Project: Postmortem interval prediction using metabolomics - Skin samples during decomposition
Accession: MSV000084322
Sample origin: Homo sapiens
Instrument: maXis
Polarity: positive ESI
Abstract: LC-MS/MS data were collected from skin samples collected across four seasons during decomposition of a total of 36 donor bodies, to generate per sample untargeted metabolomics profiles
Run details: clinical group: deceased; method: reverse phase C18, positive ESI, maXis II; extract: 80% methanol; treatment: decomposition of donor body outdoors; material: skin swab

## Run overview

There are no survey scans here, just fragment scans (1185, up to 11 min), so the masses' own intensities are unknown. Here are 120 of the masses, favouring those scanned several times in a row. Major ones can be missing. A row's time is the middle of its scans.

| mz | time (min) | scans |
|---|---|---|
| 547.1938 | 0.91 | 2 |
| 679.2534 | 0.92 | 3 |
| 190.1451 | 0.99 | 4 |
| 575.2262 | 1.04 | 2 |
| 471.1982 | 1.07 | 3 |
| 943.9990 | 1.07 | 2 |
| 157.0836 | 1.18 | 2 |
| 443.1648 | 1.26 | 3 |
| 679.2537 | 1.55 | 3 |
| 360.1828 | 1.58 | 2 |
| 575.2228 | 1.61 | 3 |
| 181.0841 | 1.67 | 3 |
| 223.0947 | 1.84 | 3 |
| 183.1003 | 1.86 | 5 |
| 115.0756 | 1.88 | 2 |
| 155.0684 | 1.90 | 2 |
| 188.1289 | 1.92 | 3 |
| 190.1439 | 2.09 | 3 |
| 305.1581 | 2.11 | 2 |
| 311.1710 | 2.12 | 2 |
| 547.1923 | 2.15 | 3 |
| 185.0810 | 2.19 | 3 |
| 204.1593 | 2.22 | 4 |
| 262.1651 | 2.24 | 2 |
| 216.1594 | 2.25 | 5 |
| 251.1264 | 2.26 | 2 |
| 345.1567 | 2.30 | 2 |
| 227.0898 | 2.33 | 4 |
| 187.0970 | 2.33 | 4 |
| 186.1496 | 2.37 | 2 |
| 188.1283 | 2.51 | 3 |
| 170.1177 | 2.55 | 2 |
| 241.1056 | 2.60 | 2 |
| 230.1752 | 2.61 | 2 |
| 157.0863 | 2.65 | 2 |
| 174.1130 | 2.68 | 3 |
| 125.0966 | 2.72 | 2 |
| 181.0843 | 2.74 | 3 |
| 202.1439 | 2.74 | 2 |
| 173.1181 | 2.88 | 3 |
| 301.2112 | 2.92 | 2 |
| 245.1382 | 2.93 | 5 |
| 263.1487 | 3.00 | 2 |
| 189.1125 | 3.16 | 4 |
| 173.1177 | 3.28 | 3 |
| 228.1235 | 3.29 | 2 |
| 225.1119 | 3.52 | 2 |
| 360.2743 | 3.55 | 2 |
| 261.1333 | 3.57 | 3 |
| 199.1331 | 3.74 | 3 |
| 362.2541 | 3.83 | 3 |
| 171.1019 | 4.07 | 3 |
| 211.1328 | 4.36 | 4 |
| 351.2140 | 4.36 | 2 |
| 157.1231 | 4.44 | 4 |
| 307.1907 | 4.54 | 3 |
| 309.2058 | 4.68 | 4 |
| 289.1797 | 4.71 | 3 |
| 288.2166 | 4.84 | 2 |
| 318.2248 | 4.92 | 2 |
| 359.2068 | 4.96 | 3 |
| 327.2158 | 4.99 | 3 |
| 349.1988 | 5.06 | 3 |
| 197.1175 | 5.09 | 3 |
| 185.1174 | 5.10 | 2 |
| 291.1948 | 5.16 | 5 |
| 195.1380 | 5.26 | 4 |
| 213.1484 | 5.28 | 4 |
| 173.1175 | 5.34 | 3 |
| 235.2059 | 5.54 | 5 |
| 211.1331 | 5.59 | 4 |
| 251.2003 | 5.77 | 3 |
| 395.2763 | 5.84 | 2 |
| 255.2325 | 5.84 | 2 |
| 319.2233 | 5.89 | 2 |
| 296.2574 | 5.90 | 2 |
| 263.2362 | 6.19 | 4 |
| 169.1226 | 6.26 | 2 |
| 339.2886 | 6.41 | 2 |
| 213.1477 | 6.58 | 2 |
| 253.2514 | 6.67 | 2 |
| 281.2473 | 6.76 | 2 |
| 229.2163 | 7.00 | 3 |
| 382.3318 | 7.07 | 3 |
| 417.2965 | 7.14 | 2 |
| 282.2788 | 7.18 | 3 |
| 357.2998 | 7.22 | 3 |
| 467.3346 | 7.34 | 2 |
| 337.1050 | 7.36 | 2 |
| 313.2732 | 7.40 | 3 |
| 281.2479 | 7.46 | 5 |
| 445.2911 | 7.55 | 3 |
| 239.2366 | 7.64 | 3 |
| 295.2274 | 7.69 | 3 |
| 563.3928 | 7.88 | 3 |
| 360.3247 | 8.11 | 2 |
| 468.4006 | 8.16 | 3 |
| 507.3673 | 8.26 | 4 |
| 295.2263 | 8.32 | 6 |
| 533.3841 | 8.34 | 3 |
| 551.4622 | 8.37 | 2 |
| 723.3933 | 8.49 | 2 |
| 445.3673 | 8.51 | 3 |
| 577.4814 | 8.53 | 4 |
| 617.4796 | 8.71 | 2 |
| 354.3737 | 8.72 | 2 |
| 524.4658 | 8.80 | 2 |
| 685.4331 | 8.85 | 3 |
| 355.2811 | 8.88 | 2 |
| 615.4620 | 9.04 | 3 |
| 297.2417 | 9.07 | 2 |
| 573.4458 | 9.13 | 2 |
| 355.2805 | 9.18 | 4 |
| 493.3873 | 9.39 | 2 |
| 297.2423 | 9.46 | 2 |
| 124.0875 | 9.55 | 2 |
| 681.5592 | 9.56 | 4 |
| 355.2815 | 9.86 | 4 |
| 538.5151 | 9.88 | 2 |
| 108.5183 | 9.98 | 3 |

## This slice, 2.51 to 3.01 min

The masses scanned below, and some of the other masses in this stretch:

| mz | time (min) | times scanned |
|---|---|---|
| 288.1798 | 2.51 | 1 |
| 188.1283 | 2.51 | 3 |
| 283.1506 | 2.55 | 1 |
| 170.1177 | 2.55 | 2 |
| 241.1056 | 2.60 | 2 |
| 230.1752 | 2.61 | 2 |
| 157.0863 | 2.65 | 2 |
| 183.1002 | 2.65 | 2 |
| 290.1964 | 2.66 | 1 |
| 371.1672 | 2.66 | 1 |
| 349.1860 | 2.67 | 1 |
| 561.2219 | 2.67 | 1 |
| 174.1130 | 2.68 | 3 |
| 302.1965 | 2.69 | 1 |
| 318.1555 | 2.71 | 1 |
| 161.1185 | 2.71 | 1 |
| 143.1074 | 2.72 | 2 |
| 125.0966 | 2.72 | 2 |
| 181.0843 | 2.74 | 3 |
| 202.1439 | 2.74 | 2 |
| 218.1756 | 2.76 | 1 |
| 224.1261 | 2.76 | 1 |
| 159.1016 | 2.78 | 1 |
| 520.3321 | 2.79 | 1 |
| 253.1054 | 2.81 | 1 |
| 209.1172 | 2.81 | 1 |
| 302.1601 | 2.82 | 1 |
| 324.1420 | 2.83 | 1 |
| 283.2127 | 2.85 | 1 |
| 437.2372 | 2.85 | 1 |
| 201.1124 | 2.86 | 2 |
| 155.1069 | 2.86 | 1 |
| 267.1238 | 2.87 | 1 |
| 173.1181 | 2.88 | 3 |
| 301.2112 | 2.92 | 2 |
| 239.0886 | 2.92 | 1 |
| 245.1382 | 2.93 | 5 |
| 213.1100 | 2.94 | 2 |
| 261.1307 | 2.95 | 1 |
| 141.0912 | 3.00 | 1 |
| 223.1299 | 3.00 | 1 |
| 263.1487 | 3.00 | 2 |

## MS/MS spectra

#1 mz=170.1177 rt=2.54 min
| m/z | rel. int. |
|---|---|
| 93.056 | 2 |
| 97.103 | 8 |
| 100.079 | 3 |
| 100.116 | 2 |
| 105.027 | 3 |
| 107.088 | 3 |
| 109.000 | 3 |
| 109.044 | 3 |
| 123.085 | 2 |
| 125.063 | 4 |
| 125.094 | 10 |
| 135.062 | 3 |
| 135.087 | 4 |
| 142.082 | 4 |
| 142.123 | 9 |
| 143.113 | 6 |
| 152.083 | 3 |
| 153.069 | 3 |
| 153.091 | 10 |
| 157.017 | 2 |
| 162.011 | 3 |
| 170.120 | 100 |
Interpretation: Mass differences fit NH3 to 153.091, CO to 142.123.

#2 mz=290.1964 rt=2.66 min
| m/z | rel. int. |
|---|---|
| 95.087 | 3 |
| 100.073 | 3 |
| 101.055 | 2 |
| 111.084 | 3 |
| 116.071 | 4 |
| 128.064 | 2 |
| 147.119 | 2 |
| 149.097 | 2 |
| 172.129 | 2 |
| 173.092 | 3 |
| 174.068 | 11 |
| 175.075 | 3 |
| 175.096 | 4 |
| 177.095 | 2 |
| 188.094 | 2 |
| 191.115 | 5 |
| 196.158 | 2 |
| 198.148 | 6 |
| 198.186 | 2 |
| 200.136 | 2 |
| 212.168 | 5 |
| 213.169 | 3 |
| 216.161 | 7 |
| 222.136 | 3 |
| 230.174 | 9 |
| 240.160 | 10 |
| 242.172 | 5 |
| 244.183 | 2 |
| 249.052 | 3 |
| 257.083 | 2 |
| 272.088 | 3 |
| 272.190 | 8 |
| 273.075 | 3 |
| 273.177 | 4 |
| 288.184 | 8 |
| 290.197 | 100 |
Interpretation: Mass differences fit C2H4O2 to 230.174, C5H8 to 222.136. By mass alone: 116.071 C5H10NO2+, 95.087 C7H11+.

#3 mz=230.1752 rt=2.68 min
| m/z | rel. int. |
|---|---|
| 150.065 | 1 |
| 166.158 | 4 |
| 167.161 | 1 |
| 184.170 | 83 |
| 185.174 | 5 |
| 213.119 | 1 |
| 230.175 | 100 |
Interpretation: Fragments: 184.170 C11H22NO+, 166.158 C11H20N+. C12H24NO3+; most likely C12H23NO3 as [M+H]+. No structure assigned. (p = 0.99) Class: Carboxylic acids and derivatives.

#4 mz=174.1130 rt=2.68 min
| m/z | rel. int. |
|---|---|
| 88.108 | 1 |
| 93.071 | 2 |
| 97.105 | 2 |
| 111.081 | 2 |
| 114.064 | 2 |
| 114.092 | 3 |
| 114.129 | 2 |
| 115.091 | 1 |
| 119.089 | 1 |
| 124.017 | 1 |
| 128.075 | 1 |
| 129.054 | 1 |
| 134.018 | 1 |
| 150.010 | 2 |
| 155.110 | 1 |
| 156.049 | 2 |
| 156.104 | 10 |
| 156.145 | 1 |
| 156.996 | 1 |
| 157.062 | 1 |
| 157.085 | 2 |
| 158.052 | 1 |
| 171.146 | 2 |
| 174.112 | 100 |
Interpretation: Best ion formula, uncertain: C8H16NO3+. (p = 0.68)

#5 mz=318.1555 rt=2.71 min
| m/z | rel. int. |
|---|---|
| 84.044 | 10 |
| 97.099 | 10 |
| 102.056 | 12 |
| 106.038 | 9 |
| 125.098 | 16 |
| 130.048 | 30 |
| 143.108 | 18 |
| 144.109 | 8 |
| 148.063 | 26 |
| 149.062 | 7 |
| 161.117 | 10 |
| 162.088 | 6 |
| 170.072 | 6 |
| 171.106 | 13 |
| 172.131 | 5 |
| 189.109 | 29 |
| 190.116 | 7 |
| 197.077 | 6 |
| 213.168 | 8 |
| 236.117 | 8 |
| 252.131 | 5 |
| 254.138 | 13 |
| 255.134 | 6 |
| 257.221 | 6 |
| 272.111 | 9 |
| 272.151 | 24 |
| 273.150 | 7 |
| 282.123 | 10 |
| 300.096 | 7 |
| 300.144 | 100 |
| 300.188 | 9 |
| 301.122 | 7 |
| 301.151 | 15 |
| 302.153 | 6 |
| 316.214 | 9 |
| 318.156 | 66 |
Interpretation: Best ion formula, uncertain: C14H24NO7+. This scan alone may not settle the call. (p = 0.77)

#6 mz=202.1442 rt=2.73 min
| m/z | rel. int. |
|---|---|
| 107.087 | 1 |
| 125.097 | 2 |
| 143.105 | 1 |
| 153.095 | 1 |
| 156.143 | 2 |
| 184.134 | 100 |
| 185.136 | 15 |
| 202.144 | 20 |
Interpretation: C10H20NO3+; most likely C10H19NO3 as [M+H]+. No structure assigned. (p = 0.75).
Ranked candidates for C10H19NO3 [M+H]+:
  0.31 9-(methylamino)-9-oxononanoic acid, CNC(=O)CCCCCCCC(=O)O
  0.69 other

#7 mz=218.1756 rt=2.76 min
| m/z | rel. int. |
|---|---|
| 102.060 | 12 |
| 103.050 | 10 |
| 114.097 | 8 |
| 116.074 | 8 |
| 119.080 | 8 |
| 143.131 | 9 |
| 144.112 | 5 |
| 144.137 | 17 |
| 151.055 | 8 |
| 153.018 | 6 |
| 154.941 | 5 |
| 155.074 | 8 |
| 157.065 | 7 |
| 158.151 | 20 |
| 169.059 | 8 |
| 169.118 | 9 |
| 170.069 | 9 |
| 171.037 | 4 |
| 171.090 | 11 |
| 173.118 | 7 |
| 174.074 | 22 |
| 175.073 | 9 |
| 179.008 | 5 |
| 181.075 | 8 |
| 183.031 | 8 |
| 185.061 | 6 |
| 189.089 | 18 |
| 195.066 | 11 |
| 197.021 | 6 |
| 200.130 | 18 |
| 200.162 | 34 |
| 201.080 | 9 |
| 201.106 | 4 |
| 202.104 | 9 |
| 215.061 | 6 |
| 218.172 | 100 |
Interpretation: Mass differences fit C2H7N to 173.118.

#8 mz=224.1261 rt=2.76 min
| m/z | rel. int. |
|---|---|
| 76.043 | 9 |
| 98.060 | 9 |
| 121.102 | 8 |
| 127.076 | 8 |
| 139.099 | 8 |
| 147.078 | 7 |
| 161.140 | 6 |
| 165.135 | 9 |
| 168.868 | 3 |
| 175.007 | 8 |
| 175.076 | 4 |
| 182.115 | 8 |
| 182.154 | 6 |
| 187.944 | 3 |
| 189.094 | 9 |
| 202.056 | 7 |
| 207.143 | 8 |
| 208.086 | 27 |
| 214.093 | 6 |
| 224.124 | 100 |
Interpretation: Comes out with scan 6, and together they fit one molecule, C10H19NO3, as [M+H]+ there and [M+Na]+ here. So this ion is probably C10H19NNaO3+.

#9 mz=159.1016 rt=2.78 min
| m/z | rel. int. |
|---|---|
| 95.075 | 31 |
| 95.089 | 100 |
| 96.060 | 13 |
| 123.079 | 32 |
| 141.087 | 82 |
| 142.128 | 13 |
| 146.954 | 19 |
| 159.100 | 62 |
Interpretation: The ion is C8H15O3+. This scan alone may not settle the call.

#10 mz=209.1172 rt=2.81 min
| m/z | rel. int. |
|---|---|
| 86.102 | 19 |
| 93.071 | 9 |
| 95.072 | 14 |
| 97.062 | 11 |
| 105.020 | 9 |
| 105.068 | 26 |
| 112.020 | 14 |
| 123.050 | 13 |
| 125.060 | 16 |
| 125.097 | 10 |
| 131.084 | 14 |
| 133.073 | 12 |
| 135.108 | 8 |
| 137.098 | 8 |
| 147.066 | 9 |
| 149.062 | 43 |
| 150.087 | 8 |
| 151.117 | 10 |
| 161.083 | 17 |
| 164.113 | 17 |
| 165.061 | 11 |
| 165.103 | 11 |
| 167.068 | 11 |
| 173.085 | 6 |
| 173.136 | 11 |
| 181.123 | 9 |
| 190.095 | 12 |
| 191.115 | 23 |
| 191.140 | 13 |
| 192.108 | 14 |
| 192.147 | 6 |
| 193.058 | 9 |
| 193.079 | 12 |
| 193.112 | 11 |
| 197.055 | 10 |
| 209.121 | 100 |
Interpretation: Mass differences fit CO to 181.123. By mass alone: 137.098 C9H13O+, 93.071 C7H9+.

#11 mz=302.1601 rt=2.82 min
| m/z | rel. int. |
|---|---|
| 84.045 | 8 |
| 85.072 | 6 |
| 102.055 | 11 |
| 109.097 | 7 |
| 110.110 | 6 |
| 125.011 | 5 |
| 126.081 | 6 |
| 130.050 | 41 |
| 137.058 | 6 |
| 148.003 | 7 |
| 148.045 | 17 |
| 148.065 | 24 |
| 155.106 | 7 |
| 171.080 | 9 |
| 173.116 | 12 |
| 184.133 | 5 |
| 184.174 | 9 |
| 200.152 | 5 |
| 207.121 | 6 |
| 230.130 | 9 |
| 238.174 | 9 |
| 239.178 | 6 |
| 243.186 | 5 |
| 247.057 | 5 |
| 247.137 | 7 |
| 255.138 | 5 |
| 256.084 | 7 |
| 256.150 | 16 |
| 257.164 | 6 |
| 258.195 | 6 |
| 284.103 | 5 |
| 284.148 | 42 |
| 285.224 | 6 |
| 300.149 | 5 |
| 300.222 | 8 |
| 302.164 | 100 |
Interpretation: By mass alone: 102.055 C4H8NO2+, 84.045 C4H6NO+.

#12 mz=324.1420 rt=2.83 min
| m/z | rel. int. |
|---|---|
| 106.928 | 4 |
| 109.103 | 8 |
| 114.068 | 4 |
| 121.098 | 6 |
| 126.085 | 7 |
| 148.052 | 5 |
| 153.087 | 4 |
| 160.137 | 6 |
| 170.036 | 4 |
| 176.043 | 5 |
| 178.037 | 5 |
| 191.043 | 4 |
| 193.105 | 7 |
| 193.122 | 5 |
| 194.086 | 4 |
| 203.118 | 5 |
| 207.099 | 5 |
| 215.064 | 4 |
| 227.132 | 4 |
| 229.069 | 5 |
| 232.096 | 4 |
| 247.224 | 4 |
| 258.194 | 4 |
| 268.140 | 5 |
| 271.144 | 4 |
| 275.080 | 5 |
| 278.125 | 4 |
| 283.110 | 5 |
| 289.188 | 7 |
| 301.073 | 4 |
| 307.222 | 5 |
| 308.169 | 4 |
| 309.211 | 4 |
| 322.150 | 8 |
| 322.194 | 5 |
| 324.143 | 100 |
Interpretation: Best ion formula, uncertain: C14H23NNaO6+. This ion alone may not settle the call.

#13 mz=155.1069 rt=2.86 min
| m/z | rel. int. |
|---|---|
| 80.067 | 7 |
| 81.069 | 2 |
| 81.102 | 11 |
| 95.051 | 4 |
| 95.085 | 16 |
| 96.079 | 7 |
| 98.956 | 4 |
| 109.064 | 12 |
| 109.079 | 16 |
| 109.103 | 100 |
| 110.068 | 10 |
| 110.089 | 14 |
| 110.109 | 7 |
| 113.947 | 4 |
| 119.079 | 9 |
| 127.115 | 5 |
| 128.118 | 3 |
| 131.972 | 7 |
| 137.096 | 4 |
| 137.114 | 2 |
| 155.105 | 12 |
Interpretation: Assigned product ions: 109.103 C8H13+, 109.064 C7H9O+, 95.085 C7H11+, 95.051 C6H7O+. C9H15O2+; most likely C9H14O2 as [M+H]+. No structure assigned. (p = 0.83)

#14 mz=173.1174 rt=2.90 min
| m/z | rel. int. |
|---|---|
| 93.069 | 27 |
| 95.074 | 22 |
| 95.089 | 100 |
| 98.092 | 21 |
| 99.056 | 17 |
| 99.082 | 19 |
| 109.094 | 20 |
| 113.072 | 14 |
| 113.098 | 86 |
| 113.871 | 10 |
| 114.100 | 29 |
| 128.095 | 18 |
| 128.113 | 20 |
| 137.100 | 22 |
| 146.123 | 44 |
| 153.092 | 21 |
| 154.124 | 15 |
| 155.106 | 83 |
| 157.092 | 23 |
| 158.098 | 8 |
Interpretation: Mass differences fit CH3NO to 128.095, C2H4O2 to 113.098. By mass alone: 113.072 C5H9N2O+.

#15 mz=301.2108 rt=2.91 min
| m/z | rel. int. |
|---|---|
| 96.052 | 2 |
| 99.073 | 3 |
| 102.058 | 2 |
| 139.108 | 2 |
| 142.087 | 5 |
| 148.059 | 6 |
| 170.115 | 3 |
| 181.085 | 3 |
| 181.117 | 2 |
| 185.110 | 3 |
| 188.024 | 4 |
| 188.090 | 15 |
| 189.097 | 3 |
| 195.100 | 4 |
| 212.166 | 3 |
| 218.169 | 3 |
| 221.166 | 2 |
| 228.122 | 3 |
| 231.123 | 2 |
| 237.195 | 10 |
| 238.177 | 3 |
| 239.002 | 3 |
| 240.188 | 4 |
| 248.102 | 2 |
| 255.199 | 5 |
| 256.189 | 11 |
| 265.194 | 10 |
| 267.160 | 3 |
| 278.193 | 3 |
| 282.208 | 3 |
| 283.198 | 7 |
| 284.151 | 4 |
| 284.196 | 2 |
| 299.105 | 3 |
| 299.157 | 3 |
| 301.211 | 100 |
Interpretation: Mass differences fit CH3NO to 256.189, CH2O2 + H2O to 237.195.

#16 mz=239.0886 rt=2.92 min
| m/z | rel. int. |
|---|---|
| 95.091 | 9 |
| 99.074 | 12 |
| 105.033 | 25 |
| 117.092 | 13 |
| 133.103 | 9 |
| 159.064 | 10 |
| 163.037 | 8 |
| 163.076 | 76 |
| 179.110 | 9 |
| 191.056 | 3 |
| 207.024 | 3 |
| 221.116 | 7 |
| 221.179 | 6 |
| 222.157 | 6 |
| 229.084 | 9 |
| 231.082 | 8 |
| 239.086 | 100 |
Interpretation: Candidate ion formulas, none certain: C12H15O5+ 0.18.

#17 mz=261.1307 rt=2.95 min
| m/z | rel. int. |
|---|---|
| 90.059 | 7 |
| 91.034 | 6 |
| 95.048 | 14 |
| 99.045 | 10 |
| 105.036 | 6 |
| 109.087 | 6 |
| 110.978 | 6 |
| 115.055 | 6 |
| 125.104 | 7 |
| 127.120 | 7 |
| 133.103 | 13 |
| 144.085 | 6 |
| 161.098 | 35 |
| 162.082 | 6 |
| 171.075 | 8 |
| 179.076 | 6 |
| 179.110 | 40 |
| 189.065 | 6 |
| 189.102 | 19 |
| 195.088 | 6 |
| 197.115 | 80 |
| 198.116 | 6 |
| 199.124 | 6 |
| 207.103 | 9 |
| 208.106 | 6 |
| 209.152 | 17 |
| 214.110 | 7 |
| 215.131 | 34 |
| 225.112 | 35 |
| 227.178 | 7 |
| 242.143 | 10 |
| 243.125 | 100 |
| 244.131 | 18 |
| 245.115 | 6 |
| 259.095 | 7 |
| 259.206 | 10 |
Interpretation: Best ion formula, uncertain: C12H21O6+. This ion alone may not settle the call.

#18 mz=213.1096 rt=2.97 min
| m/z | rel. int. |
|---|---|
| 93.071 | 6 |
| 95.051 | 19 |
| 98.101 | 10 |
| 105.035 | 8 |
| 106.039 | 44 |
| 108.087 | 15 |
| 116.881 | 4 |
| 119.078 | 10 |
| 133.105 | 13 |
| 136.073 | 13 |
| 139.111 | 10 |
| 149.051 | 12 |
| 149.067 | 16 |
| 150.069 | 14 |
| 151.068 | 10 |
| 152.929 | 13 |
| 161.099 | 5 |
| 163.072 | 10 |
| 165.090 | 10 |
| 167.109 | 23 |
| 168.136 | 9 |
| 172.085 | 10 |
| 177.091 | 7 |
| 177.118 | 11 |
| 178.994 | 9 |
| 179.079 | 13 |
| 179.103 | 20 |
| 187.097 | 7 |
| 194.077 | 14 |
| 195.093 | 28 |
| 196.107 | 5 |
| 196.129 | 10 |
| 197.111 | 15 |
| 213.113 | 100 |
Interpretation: Mass differences fit C2H2O3 to 139.111.

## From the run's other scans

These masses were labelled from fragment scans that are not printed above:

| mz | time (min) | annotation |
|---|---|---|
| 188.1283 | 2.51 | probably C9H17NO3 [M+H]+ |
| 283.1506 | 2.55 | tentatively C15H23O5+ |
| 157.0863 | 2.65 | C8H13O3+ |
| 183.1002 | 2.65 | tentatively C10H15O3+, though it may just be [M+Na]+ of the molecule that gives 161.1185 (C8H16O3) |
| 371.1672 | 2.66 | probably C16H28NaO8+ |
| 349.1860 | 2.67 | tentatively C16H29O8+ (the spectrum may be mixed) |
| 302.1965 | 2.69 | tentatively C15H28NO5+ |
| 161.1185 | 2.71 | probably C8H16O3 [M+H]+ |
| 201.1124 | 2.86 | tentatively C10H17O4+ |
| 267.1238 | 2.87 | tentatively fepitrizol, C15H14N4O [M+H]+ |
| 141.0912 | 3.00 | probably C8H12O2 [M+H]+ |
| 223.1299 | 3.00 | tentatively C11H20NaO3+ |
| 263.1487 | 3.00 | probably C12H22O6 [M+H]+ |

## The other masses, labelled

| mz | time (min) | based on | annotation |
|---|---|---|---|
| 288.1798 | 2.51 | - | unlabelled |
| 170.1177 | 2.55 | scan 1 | unlabelled |
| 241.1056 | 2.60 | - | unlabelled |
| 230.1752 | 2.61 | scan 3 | probably C12H23NO3 [M+H]+ |
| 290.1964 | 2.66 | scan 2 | unlabelled |
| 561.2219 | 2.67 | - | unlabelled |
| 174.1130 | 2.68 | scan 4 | tentatively C8H16NO3+ |
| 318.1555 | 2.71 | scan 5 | tentatively C14H24NO7+ |
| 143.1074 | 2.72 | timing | probably [M+H-H2O]+ of the molecule that gives 161.1185 (C8H16O3) |
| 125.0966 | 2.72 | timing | probably [M+H-2H2O]+ of the molecule that gives 161.1185 (C8H16O3) |
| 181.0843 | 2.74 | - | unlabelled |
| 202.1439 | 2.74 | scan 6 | probably C10H19NO3 [M+H]+ |
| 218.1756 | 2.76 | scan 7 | unlabelled |
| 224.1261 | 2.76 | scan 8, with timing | probably [M+Na]+ of the molecule that gives 202.1439 (C10H19NO3) |
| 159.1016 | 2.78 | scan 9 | probably C8H15O3+ |
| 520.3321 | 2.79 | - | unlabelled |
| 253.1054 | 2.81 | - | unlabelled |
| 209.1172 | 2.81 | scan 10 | unlabelled |
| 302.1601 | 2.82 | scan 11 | unlabelled |
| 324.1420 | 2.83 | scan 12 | tentatively C14H23NNaO6+ |
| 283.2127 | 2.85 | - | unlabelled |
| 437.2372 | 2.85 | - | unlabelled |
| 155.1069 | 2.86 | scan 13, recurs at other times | probably C9H14O2 [M+H]+ (perhaps background, or a peak's tail) |
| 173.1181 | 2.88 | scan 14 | unlabelled |
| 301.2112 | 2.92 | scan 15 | unlabelled |
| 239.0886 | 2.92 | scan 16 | unlabelled |
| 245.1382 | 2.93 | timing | probably [M+H-H2O]+ of the molecule that gives 263.1487 (C12H22O6) |
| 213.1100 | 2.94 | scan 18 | unlabelled |
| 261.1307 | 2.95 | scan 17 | tentatively C12H21O6+ |

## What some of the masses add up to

- At 2.71 min, 3 masses probably come from one molecule, C8H16O3: 161.1185 [M+H]+, 143.1074 [M+H-H2O]+ and 125.0966 [M+H-2H2O]+.
- At 2.74 min, 2 masses probably come from one molecule, C10H19NO3: 202.1439 [M+H]+ and 224.1261 [M+Na]+.
- At 3.00 min, 2 masses probably come from one molecule, C12H22O6: 263.1487 [M+H]+ and 245.1382 [M+H-H2O]+.